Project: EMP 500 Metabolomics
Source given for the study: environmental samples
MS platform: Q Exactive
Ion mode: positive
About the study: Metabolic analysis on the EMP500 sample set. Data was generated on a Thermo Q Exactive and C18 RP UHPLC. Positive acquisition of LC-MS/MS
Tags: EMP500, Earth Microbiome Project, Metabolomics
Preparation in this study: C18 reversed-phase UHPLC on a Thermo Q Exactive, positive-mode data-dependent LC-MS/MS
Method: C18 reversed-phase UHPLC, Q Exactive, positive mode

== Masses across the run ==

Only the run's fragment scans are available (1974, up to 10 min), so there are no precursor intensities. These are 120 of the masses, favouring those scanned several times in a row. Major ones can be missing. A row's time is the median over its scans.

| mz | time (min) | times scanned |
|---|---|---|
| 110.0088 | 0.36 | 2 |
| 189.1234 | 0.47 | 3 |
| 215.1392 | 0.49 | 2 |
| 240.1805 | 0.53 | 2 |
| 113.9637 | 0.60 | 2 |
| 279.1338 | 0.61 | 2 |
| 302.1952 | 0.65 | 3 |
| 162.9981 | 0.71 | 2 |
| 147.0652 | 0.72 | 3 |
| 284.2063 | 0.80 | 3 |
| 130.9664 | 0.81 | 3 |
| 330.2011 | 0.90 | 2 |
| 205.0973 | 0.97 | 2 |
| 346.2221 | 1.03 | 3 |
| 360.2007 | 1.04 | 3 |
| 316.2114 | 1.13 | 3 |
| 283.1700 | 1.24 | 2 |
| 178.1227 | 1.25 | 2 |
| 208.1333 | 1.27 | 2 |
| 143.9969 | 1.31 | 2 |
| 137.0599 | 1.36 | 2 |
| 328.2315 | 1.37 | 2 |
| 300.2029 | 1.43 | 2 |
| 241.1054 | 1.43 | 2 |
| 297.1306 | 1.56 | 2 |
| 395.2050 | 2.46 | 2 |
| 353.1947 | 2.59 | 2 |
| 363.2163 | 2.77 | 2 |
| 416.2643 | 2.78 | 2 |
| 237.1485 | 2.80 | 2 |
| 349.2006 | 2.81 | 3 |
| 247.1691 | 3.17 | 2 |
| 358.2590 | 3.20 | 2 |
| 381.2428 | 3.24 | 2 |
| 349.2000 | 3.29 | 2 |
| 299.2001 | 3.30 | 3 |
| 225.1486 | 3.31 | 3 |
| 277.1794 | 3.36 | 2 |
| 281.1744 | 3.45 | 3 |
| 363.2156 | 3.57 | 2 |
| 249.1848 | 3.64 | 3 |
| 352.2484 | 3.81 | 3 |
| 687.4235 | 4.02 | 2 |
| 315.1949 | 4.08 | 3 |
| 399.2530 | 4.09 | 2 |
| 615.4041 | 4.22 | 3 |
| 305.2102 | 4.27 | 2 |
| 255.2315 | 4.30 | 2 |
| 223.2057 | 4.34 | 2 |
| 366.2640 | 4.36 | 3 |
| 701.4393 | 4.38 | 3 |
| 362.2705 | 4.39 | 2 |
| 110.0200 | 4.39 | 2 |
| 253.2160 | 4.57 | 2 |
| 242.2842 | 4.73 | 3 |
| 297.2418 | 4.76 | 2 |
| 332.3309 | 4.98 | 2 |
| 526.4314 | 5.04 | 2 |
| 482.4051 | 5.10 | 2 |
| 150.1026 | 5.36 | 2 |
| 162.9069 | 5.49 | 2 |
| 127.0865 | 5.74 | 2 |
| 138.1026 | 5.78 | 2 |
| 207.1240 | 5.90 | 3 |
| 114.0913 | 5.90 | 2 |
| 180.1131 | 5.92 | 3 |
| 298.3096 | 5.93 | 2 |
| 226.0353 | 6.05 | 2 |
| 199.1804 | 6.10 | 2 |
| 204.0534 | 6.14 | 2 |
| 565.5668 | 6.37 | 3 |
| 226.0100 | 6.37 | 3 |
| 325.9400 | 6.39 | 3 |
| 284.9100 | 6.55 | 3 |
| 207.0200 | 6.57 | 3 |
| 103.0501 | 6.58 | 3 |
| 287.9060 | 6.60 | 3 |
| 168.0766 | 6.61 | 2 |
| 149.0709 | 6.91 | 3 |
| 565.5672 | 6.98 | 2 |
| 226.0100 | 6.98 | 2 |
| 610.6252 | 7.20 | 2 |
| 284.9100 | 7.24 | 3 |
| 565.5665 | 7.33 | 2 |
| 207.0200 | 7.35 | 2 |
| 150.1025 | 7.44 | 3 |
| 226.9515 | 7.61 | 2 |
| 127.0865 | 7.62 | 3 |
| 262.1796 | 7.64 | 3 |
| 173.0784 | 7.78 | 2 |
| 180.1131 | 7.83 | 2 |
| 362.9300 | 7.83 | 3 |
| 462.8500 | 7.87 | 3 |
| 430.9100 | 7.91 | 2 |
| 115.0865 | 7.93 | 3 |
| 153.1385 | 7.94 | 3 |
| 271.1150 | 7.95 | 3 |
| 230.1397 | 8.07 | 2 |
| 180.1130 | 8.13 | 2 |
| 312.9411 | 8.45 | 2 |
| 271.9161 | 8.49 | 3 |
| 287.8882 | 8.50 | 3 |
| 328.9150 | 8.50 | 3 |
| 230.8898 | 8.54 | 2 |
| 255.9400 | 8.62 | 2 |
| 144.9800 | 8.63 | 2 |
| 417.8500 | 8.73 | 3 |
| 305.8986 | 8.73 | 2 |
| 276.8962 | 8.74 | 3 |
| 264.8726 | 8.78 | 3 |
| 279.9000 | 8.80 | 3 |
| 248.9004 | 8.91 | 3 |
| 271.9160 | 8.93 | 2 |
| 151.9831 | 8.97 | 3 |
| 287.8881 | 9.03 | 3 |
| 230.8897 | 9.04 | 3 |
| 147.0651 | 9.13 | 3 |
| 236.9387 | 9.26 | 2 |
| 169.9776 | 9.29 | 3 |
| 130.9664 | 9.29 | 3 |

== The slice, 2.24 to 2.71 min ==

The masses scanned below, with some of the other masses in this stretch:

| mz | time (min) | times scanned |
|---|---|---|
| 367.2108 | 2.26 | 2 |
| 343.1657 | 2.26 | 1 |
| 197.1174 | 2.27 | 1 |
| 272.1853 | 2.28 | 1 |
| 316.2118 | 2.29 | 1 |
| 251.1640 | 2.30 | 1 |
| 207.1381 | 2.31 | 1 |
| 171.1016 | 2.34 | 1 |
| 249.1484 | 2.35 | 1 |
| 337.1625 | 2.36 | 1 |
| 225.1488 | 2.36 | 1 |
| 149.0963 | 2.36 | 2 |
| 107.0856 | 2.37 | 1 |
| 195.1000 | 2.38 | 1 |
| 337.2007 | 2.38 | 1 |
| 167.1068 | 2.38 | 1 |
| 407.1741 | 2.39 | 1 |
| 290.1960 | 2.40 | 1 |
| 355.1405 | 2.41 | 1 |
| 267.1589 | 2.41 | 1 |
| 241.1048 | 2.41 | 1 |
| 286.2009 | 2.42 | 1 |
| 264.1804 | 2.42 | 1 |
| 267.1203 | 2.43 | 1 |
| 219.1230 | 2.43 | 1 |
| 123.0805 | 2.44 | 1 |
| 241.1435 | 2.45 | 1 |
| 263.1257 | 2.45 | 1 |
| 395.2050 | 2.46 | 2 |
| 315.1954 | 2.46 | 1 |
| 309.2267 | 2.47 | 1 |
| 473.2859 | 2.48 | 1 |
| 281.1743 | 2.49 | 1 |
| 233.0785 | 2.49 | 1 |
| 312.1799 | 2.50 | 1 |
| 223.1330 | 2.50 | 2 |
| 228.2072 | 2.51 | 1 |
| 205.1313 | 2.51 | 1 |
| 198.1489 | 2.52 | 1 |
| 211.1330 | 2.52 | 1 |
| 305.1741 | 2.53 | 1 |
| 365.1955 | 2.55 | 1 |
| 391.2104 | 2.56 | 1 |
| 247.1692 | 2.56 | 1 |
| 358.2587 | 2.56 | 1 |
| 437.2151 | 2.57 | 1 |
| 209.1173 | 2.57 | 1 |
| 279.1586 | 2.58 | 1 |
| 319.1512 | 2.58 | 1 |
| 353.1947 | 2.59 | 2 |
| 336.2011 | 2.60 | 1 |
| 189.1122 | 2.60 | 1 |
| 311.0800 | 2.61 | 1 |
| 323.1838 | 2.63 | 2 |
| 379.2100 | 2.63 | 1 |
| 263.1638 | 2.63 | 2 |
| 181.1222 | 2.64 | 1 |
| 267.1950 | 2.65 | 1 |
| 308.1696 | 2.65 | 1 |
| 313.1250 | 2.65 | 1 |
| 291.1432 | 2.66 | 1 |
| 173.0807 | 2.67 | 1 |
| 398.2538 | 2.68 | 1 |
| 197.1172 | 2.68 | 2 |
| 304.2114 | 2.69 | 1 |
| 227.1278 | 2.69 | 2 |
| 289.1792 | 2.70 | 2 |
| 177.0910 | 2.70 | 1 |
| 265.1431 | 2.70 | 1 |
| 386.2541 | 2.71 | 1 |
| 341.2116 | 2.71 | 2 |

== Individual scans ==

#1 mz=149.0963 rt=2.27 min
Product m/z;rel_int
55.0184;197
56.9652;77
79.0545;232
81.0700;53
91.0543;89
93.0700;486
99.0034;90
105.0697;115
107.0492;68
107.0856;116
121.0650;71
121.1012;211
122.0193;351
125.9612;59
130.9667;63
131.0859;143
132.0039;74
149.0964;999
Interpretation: The ion is C10H13O+.
Possible structures for C10H14O2 [M+H-H2O]+ (probability):
4-cyclohexa-1,5-dien-1-ylbutanoic acid, O=C(O)CCCC1=CCCC=C1: 0.04
something else: 0.96
Annotated peaks:
55.0184: C3H3O+ (C7H10 lost)
79.0545: C6H7+ (C4H6O lost)
81.0700: C6H9+ (C4H4O lost)
91.0543: C7H7+ (C3H6O lost)
93.0700: C7H9+ (C3H4O lost)
105.0697: C8H9+ (C2H4O lost)
107.0492: C7H7O+ (C3H6 lost)
107.0856: C8H11+ (C2H2O lost)
121.0650: C8H9O+ (C2H4 lost)
121.1012: C9H13+ (CO lost)
131.0859: C10H11+ (H2O lost)
149.0964: C10H13O+ precursor

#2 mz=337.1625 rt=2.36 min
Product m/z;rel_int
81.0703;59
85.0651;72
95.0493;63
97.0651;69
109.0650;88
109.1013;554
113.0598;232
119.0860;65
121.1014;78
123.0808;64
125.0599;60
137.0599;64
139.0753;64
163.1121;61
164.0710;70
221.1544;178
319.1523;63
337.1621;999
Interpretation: Neutral losses: H2O to 319.1523. Candidate ion formulas, none certain: C18H25O6+ 0.72. If right, neutral C18H24O6, [M+H]+. If C18H25O6+: peaks explained: 319.1523 C18H23O5+, 221.1544 C14H21O2+, 163.1121 C11H15O+, 139.0753 C8H11O2+, 137.0599 C8H9O2+, 125.0599 C7H9O2+, 123.0808 C8H11O+, 121.1014 C9H13+, 119.0860 C9H11+, 113.0598 C6H9O2+, 109.1013 C8H13+, 109.0650 C7H9O+, 97.0651 C6H9O+, 95.0493 C6H7O+, 85.0651 C5H9O+, 81.0703 C6H9+. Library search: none. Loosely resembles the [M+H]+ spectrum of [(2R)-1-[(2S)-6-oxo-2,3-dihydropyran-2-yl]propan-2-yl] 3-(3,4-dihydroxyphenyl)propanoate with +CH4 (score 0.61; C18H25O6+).

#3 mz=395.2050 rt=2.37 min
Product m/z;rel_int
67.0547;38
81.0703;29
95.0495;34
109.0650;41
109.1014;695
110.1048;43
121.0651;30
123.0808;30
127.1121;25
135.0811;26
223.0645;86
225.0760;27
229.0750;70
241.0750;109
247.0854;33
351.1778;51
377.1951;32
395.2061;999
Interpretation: Best ion formula, uncertain: C21H31O7+. This scan alone may not settle the call.
Annotated peaks:
67.0547: C5H7+
81.0703: C6H9+
95.0495: C6H7O+
109.0650: C7H9O+
109.1014: C8H13+
121.0651: C8H9O+
123.0808: C8H11O+
377.1951: C21H29O6+ (H2O lost)
395.2061: C21H31O7+ precursor

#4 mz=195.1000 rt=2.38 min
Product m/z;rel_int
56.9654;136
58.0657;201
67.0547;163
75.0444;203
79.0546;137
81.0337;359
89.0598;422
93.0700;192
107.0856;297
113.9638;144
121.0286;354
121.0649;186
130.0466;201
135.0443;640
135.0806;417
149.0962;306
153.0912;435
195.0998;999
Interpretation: Small ions: 107.0856 C8H11+, 93.0700 C7H9+, 89.0598 C4H9O2+, 79.0546 C6H7+, 75.0444 C3H7O2+, 67.0547 C5H7+, 58.0657 C3H8N+. Commonly read as 89.0598 (polyethylene glycol unit), though other structures fit. No formula scored well. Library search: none.

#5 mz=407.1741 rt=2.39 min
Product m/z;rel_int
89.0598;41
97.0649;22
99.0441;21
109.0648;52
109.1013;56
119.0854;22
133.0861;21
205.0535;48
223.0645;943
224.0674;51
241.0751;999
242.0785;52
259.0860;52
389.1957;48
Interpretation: Small ions: 109.1013 C8H13+. Candidate ion formulas, none certain: C19H27N4O4S+ 0.12. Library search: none.

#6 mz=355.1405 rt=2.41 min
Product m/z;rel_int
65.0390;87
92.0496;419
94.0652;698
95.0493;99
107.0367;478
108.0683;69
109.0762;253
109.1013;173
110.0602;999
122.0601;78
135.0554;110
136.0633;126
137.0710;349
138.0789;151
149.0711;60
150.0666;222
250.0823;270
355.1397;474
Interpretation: C18H19N4O4+; most likely C18H18N4O4 as [M+H]+. No structure assigned.
Annotated peaks:
65.0390: C5H5+
92.0496: C6H6N+
94.0652: C6H8N+
95.0493: C6H7O+
107.0367: C6H5NO+•
109.0762: C6H9N2+
109.1013: C8H13+
110.0602: C6H8NO+
122.0601: C7H8NO+
135.0554: C7H7N2O+
136.0633: C7H8N2O+•
137.0710: C7H9N2O+
138.0789: C7H10N2O+•
149.0711: C8H9N2O+
150.0666: C7H8N3O+
250.0823: C11H12N3O4+
355.1397: C18H19N4O4+ precursor

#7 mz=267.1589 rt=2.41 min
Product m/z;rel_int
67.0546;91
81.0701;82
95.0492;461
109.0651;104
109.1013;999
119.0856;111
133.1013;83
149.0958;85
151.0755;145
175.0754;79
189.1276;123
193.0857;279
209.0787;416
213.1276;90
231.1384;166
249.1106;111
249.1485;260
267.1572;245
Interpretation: C15H23O4+; most likely C15H22O4 as [M+H]+. No structure assigned.
Annotated peaks:
67.0546: C5H7+
81.0701: C6H9+
95.0492: C6H7O+
109.0651: C7H9O+
109.1013: C8H13+
119.0856: C9H11+
133.1013: C10H13+
149.0958: C10H13O+
151.0755: C9H11O2+
189.1276: C13H17O+ (C2H6O3 lost)
193.0857: C11H13O3+ (C4H10O lost)
213.1276: C15H17O+ (3 H2O lost)
231.1384: C15H19O2+ (2 H2O lost)
249.1485: C15H21O3+ (H2O lost)
267.1572: C15H23O4+ precursor

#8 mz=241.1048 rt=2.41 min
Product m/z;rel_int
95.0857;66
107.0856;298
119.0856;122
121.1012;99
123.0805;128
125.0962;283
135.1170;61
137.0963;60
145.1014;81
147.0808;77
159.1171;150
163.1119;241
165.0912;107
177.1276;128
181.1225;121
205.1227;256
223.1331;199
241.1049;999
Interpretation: Best ion formula, uncertain: C10H18NaO5+.
Annotated peaks:
95.0857: C7H11+
107.0856: C8H11+
119.0856: C9H11+
121.1012: C9H13+
123.0805: C8H11O+
125.0962: C8H13O+
137.0963: C9H13O+
147.0808: C10H11O+
165.0912: C10H13O2+
241.1049: C10H18NaO5+ precursor

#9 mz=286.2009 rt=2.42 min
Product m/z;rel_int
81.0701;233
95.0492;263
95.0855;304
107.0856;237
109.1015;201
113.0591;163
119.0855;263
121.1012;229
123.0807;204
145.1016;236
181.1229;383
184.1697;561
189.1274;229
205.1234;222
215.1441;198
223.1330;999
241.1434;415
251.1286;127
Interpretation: Best ion formula, uncertain: C15H28NO4+.
Annotated peaks:
81.0701: C6H9+
95.0492: C6H7O+
95.0855: C7H11+
107.0856: C8H11+
109.1015: C8H13+
113.0591: C6H9O2+
119.0855: C9H11+
121.1012: C9H13+
123.0807: C8H11O+
145.1016: C11H13+
181.1229: C11H17O2+
184.1697: C11H22NO+
189.1274: C13H17O+
205.1234: C13H17O2+
215.1441: C15H19O+
223.1330: C13H19O3+
241.1434: C13H21O4+ (C2H7N lost)

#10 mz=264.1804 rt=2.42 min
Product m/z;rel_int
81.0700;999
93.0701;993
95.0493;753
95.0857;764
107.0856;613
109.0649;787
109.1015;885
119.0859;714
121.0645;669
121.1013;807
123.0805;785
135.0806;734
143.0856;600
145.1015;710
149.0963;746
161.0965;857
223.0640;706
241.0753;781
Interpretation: C12H26NO5+; most likely C12H22O5 as [M+NH4]+. No structure assigned. This scan alone may not settle the call.
Annotated peaks:
81.0700: C6H9+
93.0701: C7H9+
95.0493: C6H7O+
95.0857: C7H11+
107.0856: C8H11+
109.0649: C7H9O+
109.1015: C8H13+
119.0859: C9H11+
121.0645: C8H9O+
121.1013: C9H13+
123.0805: C8H11O+
135.0806: C9H11O+
143.0856: C11H11+
145.1015: C11H13+
149.0963: C10H13O+
161.0965: C11H13O+

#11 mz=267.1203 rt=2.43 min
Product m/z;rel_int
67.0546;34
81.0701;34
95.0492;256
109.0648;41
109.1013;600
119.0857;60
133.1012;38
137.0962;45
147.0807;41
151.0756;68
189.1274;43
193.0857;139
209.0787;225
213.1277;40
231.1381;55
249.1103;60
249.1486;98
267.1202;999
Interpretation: C12H20NaO5+; most likely C12H20O5 as [M+Na]+. No structure assigned.
Annotated peaks:
67.0546: C5H7+
81.0701: C6H9+
95.0492: C6H7O+
109.0648: C7H9O+
109.1013: C8H13+
119.0857: C9H11+
133.1012: C10H13+
137.0962: C9H13O+
147.0807: C10H11O+
151.0756: C9H11O2+
193.0857: C11H13O3+
209.0787: C9H14NaO4+ (C3H6O lost)
249.1103: C12H18NaO4+ (H2O lost)
267.1202: C12H20NaO5+ precursor

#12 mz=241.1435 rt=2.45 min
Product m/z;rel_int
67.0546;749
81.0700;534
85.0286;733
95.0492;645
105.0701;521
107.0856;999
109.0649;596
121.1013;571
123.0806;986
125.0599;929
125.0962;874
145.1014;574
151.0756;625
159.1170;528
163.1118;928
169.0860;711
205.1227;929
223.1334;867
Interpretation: The ion is C13H21O4+. This scan alone may not settle the call.
Annotated peaks:
67.0546: C5H7+
81.0700: C6H9+
85.0286: C4H5O2+
95.0492: C6H7O+
105.0701: C8H9+
107.0856: C8H11+
109.0649: C7H9O+
121.1013: C9H13+
123.0806: C8H11O+
125.0599: C7H9O2+
125.0962: C8H13O+
145.1014: C11H13+
151.0756: C9H11O2+ (C4H10O2 lost)
159.1170: C12H15+
163.1118: C11H15O+ (C2H6O3 lost)
169.0860: C9H13O3+ (C4H8O lost)
205.1227: C13H17O2+ (2 H2O lost)
223.1334: C13H19O3+ (H2O lost)

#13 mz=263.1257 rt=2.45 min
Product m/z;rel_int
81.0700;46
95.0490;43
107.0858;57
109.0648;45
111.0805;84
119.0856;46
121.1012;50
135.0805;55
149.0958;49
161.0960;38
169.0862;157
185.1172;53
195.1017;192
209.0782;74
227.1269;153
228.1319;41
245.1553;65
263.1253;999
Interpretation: Best ion formula, uncertain: C13H20NaO4+. This spectrum alone may not be enough to confirm it.
Annotated peaks:
81.0700: C6H9+
95.0490: C6H7O+
107.0858: C8H11+
109.0648: C7H9O+
111.0805: C7H11O+
119.0856: C9H11+
121.1012: C9H13+
135.0805: C9H11O+
149.0958: C10H13O+
161.0960: C11H13O+
169.0862: C9H13O3+ (C4H7NaO lost)
185.1172: C10H17O3+ (C3H3NaO lost)
195.1017: C11H15O3+ (C2H5NaO lost)
209.0782: C9H14NaO4+ (C4H6 lost)
263.1253: C13H20NaO4+ precursor

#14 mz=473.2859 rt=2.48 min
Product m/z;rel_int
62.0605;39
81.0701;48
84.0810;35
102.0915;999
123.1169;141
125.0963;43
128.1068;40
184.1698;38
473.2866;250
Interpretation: Best ion formula, uncertain: C23H41N2O8+.
Annotated peaks:
81.0701: C6H9+
102.0915: C5H12NO+
123.1169: C9H15+
125.0963: C8H13O+
473.2866: C23H41N2O8+ precursor

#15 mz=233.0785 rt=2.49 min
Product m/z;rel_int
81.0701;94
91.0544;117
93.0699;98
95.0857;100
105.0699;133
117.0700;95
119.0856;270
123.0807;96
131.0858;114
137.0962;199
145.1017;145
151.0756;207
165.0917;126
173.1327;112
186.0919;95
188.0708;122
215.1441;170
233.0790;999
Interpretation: C11H14NaO4+; most likely C11H14O4 as [M+Na]+. No structure assigned.
Annotated peaks:
81.0701: C6H9+
91.0544: C7H7+
93.0699: C7H9+
95.0857: C7H11+
105.0699: C8H9+
117.0700: C9H9+
119.0856: C9H11+
123.0807: C8H11O+
131.0858: C10H11+
137.0962: C9H13O+ (C2HNaO3 lost)
151.0756: C9H11O2+ (C2H3NaO2 lost)
165.0917: C10H13O2+ (CHNaO2 lost)
233.0790: C11H14NaO4+ precursor

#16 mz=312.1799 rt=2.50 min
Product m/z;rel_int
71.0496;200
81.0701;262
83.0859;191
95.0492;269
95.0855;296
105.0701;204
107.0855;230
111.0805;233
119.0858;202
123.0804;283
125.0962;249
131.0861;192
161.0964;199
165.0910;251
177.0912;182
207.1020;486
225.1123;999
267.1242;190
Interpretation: C16H26NO5+; most likely C16H22O5 as [M+NH4]+. No structure assigned.
Annotated peaks:
71.0496: C4H7O+
81.0701: C6H9+
83.0859: C6H11+
95.0492: C6H7O+
95.0855: C7H11+
105.0701: C8H9+
107.0855: C8H11+
111.0805: C7H11O+
119.0858: C9H11+
123.0804: C8H11O+
125.0962: C8H13O+
131.0861: C10H11+
161.0964: C11H13O+
165.0910: C10H13O2+
177.0912: C11H13O2+
207.1020: C12H15O3+
225.1123: C12H17O4+ (C4H9NO lost)
267.1242: C14H19O5+ (C2H7N lost)

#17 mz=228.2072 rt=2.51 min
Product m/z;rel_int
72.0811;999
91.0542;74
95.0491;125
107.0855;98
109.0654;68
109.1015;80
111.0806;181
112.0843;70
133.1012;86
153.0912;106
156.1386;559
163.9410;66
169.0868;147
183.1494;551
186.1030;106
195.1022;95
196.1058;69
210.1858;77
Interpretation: The ion is C12H26N3O+. This scan alone may not settle the call.
Annotated peaks:
72.0811: C4H10N+
91.0542: C7H7+
95.0491: C6H7O+
107.0855: C8H11+
109.0654: C7H9O+
109.1015: C8H13+
111.0806: C7H11O+
156.1386: C9H18NO+ (C3H8N2 lost)
183.1494: C10H19N2O+ (C2H7N lost)

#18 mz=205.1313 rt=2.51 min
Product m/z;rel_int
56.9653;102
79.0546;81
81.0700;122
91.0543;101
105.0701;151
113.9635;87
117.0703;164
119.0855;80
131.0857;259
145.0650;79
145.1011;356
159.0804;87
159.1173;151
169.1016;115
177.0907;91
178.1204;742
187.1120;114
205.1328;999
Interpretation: Best ion formula, uncertain: C10H18N2NaO+. This scan alone may not settle the call.
Annotated peaks:
79.0546: C6H7+
81.0700: C6H9+
91.0543: C7H7+
105.0701: C8H9+
117.0703: C9H9+
119.0855: C9H11+
131.0857: C10H11+
178.1204: C9H17NNaO+ (HCN lost)
205.1328: C10H18N2NaO+ precursor

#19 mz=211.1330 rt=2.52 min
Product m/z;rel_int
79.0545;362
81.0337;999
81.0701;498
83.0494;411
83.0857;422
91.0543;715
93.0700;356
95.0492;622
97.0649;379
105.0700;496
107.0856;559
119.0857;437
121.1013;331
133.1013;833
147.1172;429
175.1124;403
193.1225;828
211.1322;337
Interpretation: The ion is C12H19O3+.
Annotated peaks:
79.0545: C6H7+
81.0337: C5H5O+
81.0701: C6H9+
83.0494: C5H7O+
83.0857: C6H11+
91.0543: C7H7+
93.0700: C7H9+
95.0492: C6H7O+
97.0649: C6H9O+
105.0700: C8H9+
107.0856: C8H11+
119.0857: C9H11+ (C3H8O3 lost)
121.1013: C9H13+ (C3H6O3 lost)
133.1013: C10H13+ (C2H6O3 lost)
147.1172: C11H15+ (CH2O2 + H2O lost)
175.1124: C12H15O+ (2 H2O lost)
193.1225: C12H17O2+ (H2O lost)
211.1322: C12H19O3+ precursor

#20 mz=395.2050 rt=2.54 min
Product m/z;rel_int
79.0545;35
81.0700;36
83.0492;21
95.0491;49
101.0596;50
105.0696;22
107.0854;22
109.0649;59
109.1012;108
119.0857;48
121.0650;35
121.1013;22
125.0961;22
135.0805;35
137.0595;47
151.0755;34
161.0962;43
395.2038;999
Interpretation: Small ions: 121.1013 C9H13+, 119.0857 C9H11+, 109.1012 C8H13+, 107.0854 C8H11+, 105.0696 C8H9+, 81.0700 C6H9+, 79.0545 C6H7+. No formula scored well. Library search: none.

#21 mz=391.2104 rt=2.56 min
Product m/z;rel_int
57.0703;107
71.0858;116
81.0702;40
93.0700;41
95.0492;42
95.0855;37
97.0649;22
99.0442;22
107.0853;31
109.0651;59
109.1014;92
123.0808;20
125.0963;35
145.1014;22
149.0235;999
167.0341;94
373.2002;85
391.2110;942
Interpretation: Best ion formula, uncertain: C20H32NaO6+.
Annotated peaks:
57.0703: C4H9+
71.0858: C5H11+
81.0702: C6H9+
93.0700: C7H9+
95.0492: C6H7O+
109.0651: C7H9O+
109.1014: C8H13+
149.0235: C8H5O3+
167.0341: C8H7O4+
373.2002: C20H30NaO5+ (H2O lost)
391.2110: C20H32NaO6+ precursor

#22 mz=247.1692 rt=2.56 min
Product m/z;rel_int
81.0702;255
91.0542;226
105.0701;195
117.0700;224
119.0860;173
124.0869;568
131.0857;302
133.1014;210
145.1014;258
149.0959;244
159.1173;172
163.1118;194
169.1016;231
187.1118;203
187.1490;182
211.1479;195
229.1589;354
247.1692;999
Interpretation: The ion is C16H23O2+.
Annotated peaks:
81.0702: C6H9+
91.0542: C7H7+
105.0701: C8H9+
117.0700: C9H9+
119.0860: C9H11+
131.0857: C10H11+
133.1014: C10H13+
145.1014: C11H13+
149.0959: C10H13O+ (C6H10O lost)
159.1173: C12H15+ (C4H8O2 lost)
163.1118: C11H15O+ (C5H8O lost)
169.1016: C13H13+
187.1118: C13H15O+ (C3H8O lost)
187.1490: C14H19+ (C2H4O2 lost)
211.1479: C16H19+ (2 H2O lost)
229.1589: C16H21O+ (H2O lost)
247.1692: C16H23O2+ precursor

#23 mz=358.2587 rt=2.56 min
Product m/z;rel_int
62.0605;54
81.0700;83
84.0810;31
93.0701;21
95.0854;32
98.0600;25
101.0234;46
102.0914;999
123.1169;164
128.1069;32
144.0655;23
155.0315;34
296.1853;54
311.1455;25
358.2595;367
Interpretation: Best ion formula, uncertain: C19H36NO5+.
Possible structures for C19H35NO5 [M+H]+ (probability):
CCCCOC(=O)CCC(=O)OC1CC(C)(C)N(CCO)C(C)(C)C1 (in silico): 0.12
something else: 0.88
Annotated peaks:
62.0605: C2H8NO+
81.0700: C6H9+
101.0234: C4H5O3+
102.0914: C5H12NO+
123.1169: C9H15+
296.1853: C16H26NO4+
358.2595: C19H36NO5+ precursor

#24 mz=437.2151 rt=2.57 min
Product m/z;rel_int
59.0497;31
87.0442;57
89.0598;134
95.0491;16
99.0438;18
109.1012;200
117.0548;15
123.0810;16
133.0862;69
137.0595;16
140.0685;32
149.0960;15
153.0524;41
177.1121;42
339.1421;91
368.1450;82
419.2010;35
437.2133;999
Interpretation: C22H30N4NaO4+; most likely C22H30N4O4 as [M+Na]+. No structure assigned. Another ion of the same compound would help confirm this.
Annotated peaks:
59.0497: C3H7O+
87.0442: C4H7O2+
95.0491: C6H7O+
99.0438: C5H7O2+
109.1012: C8H13+
117.0548: C5H9O3+
123.0810: C8H11O+
137.0595: C8H9O2+
140.0685: C5H11NNaO2+
149.0960: C10H13O+
153.0524: C6H10NaO3+
339.1421: C16H20N4NaO3+ (C6H10O lost)
368.1450: C17H21N4NaO4+•
437.2133: C22H30N4NaO4+ precursor

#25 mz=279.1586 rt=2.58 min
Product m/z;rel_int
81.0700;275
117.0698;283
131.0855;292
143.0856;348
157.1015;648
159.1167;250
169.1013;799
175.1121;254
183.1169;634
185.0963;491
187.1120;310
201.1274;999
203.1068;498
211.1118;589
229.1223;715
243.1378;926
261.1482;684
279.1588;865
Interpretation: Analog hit: methyl 2-[4-ethenyl-2,6-dihydroxy-3-(3-hydroxyprop-1-en-2-yl)-4-methylcyclohexyl]prop-2-enoate | C=CC1(C)CC(O)C(C(=C)C(=O)OC)C(O)C1C(=C)CO | [M+H]+ | delta -18.0106 | -H2O. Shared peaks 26, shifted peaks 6. That gives C16H23O4+. The link is tentative.
Annotated peaks:
81.0700: C6H9+
117.0698: C9H9+
131.0855: C10H11+
143.0856: C11H11+
157.1015: C12H13+
159.1167: C12H15+
169.1013: C13H13+
183.1169: C14H15+
185.0963: C13H13O+
187.1120: C13H15O+ (C3H8O3 lost)
201.1274: C14H17O+ (C2H6O3 lost)
203.1068: C13H15O2+ (C3H8O2 lost)
211.1118: C15H15O+
229.1223: C15H17O2+
243.1378: C16H19O2+ (2 H2O lost)
261.1482: C16H21O3+ (H2O lost)
279.1588: C16H23O4+ precursor

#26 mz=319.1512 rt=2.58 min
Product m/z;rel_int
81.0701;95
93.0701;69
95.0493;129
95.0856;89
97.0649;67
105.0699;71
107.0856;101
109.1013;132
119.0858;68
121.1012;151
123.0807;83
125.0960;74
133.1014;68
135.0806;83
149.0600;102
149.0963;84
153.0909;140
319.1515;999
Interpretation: Best ion formula, uncertain: C16H24NaO5+.
Annotated peaks:
81.0701: C6H9+
93.0701: C7H9+
95.0493: C6H7O+
95.0856: C7H11+
97.0649: C6H9O+
105.0699: C8H9+
107.0856: C8H11+
109.1013: C8H13+
119.0858: C9H11+
121.1012: C9H13+
123.0807: C8H11O+
125.0960: C8H13O+
133.1014: C10H13+
135.0806: C9H11O+
149.0600: C9H9O2+
149.0963: C10H13O+
153.0909: C9H13O2+
319.1515: C16H24NaO5+ precursor

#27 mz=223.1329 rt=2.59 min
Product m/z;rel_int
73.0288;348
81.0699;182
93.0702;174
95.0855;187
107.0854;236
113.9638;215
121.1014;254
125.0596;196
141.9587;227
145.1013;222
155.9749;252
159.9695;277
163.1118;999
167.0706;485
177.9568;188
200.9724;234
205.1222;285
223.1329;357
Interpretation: C13H19O3+; most likely C13H18O3 as [M+H]+. No structure assigned.
Annotated peaks:
73.0288: C3H5O2+
81.0699: C6H9+
93.0702: C7H9+
95.0855: C7H11+
107.0854: C8H11+
121.1014: C9H13+
125.0596: C7H9O2+ (C6H10O lost)
145.1013: C11H13+ (C2H6O3 lost)
163.1118: C11H15O+ (C2H4O2 lost)
167.0706: C9H11O3+ (C4H8 lost)
205.1222: C13H17O2+ (H2O lost)
223.1329: C13H19O3+ precursor

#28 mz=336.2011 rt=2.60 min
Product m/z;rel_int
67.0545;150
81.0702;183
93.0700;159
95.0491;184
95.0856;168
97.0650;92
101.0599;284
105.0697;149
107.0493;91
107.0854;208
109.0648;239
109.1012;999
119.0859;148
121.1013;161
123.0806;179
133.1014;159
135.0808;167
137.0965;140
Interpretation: C15H30NO7+; most likely C15H26O7 as [M+NH4]+. No structure assigned. This scan alone may not settle the call.
Annotated peaks:
67.0545: C5H7+
81.0702: C6H9+
93.0700: C7H9+
95.0491: C6H7O+
95.0856: C7H11+
97.0650: C6H9O+
101.0599: C5H9O2+
105.0697: C8H9+
107.0493: C7H7O+
107.0854: C8H11+
109.0648: C7H9O+
109.1012: C8H13+
119.0859: C9H11+
121.1013: C9H13+
123.0806: C8H11O+
133.1014: C10H13+
135.0808: C9H11O+
137.0965: C9H13O+

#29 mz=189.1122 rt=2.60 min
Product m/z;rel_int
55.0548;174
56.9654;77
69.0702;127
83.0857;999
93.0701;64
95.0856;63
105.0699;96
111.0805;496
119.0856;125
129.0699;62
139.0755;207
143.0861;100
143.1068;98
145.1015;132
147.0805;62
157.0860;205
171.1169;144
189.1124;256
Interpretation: C9H17O4+; most likely C9H16O4 as [M+H]+. No structure assigned.
Possible structures for C9H16O4 [M+H]+ (probability):
Suberic acid monomethyl ester, COC(=O)CCCCCCC(=O)O: 0.08
Azelaic acid, O=C(O)CCCCCCCC(=O)O: 0.04
something else: 0.88
Annotated peaks:
55.0548: C4H7+
69.0702: C5H9+
83.0857: C6H11+
93.0701: C7H9+
95.0856: C7H11+ (C2H6O4 lost)
105.0699: C8H9+
111.0805: C7H11O+ (C2H6O3 lost)
139.0755: C8H11O2+
143.1068: C8H15O2+ (CH2O2 lost)
157.0860: C8H13O3+ (CH4O lost)
189.1124: C9H17O4+ precursor

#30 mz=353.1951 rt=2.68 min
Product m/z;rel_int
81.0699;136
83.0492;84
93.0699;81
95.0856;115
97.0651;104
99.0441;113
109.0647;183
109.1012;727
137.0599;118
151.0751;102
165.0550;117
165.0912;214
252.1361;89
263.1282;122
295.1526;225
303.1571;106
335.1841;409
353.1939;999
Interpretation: Best ion formula, uncertain: C19H29O6+.
Annotated peaks:
81.0699: C6H9+
83.0492: C5H7O+
93.0699: C7H9+
95.0856: C7H11+
97.0651: C6H9O+
99.0441: C5H7O2+
109.0647: C7H9O+
109.1012: C8H13+
137.0599: C8H9O2+
151.0751: C9H11O2+
165.0550: C9H9O3+
165.0912: C10H13O2+
252.1361: C14H20O4+•
263.1282: C15H19O4+ (C4H10O2 lost)
295.1526: C16H23O5+ (C3H6O lost)
335.1841: C19H27O5+ (H2O lost)
353.1939: C19H29O6+ precursor

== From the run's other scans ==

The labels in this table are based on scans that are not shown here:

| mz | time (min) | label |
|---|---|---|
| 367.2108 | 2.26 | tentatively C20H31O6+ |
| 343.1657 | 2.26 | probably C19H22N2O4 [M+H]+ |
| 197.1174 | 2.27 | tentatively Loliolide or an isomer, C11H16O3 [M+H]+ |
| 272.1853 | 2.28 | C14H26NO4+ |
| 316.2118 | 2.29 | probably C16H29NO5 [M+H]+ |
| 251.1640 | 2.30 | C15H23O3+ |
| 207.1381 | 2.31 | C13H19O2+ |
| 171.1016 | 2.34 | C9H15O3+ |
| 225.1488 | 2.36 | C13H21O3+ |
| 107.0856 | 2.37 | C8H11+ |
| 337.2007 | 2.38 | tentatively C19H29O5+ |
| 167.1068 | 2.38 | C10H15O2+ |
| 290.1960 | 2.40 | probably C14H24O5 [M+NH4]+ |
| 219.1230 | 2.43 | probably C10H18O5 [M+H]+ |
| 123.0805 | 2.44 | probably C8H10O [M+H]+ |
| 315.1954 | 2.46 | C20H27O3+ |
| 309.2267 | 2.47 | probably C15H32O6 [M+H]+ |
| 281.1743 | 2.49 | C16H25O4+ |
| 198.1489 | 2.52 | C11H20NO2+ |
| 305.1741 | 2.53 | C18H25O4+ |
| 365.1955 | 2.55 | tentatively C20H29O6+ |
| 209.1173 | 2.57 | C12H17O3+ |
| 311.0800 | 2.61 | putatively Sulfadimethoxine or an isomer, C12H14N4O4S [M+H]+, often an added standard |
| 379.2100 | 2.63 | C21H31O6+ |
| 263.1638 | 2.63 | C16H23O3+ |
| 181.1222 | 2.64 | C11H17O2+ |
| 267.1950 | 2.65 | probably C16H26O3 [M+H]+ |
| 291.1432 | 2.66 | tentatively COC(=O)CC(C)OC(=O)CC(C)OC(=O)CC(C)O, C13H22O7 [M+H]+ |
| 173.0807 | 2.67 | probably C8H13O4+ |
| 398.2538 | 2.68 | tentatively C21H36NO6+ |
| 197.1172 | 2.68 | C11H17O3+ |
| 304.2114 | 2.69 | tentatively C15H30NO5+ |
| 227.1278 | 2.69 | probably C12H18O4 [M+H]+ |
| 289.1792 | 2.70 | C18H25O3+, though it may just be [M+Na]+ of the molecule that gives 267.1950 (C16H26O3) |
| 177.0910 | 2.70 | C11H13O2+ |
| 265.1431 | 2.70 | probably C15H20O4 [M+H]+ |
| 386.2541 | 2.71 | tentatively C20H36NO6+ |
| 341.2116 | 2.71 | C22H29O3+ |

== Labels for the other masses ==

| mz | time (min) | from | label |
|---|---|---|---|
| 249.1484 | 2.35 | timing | probably [M+H-H2O]+ of the molecule that gives 267.1589 (C15H22O4) |
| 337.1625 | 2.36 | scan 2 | unknown |
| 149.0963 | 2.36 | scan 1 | C10H13O+ |
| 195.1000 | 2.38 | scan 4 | unknown |
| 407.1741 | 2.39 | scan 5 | unknown |
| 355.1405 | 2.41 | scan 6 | probably C18H18N4O4 [M+H]+ |
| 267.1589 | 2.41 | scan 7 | probably C15H22O4 [M+H]+ |
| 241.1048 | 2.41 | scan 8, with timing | probably [M+Na]+ of the molecule that gives 219.1230 (C10H18O5) |
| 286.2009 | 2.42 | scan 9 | tentatively C15H28NO4+ |
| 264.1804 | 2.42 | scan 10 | probably C12H22O5 [M+NH4]+ |
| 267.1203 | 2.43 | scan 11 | probably C12H20O5 [M+Na]+ |
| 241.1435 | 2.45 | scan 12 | probably C13H21O4+ |
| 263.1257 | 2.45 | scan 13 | tentatively C13H20NaO4+ |
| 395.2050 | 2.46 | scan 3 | tentatively C21H31O7+ |
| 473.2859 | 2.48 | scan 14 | tentatively C23H41N2O8+ |
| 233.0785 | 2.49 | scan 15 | probably C11H14O4 [M+Na]+ |
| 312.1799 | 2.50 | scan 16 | probably C16H22O5 [M+NH4]+ |
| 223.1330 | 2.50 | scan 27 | probably C13H18O3 [M+H]+ |
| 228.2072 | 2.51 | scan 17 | probably C12H26N3O+ |
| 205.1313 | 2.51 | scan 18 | tentatively C10H18N2NaO+ |
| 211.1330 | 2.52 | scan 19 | C12H19O3+ |
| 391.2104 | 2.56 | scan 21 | tentatively C20H32NaO6+ |
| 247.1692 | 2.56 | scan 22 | C16H23O2+ |
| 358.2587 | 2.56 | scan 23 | tentatively C19H36NO5+ |
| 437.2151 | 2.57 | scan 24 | probably C22H30N4O4 [M+Na]+ |
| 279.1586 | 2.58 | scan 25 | C16H23O4+ |
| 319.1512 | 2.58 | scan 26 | tentatively C16H24NaO5+ |
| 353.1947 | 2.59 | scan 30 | tentatively C19H29O6+ |
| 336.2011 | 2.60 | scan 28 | probably C15H26O7 [M+NH4]+ |
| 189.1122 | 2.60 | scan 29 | probably C9H16O4 [M+H]+ |
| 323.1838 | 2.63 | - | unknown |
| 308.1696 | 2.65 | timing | probably [M+NH4]+ of the molecule that gives 291.1432 (tentatively COC(=O)CC(C)OC(=O)CC(C)OC(=O)CC(C)O) |
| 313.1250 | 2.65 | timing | probably [M+Na]+ of the molecule that gives 291.1432 (tentatively COC(=O)CC(C)OC(=O)CC(C)OC(=O)CC(C)O) |

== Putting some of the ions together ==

- At 2.41 min, 2 masses probably come from one molecule, C15H22O4: 267.1589 [M+H]+ and 249.1484 [M+H-H2O]+.
- At 2.43 min, 2 masses probably come from one molecule, C10H18O5: 219.1230 [M+H]+ and 241.1048 [M+Na]+.
- At 2.66 min, 3 masses probably come from one molecule, tentatively COC(=O)CC(C)OC(=O)CC(C)OC(=O)CC(C)O (C13H22O7): 291.1432 [M+H]+, 313.1250 [M+Na]+ and 308.1696 [M+NH4]+.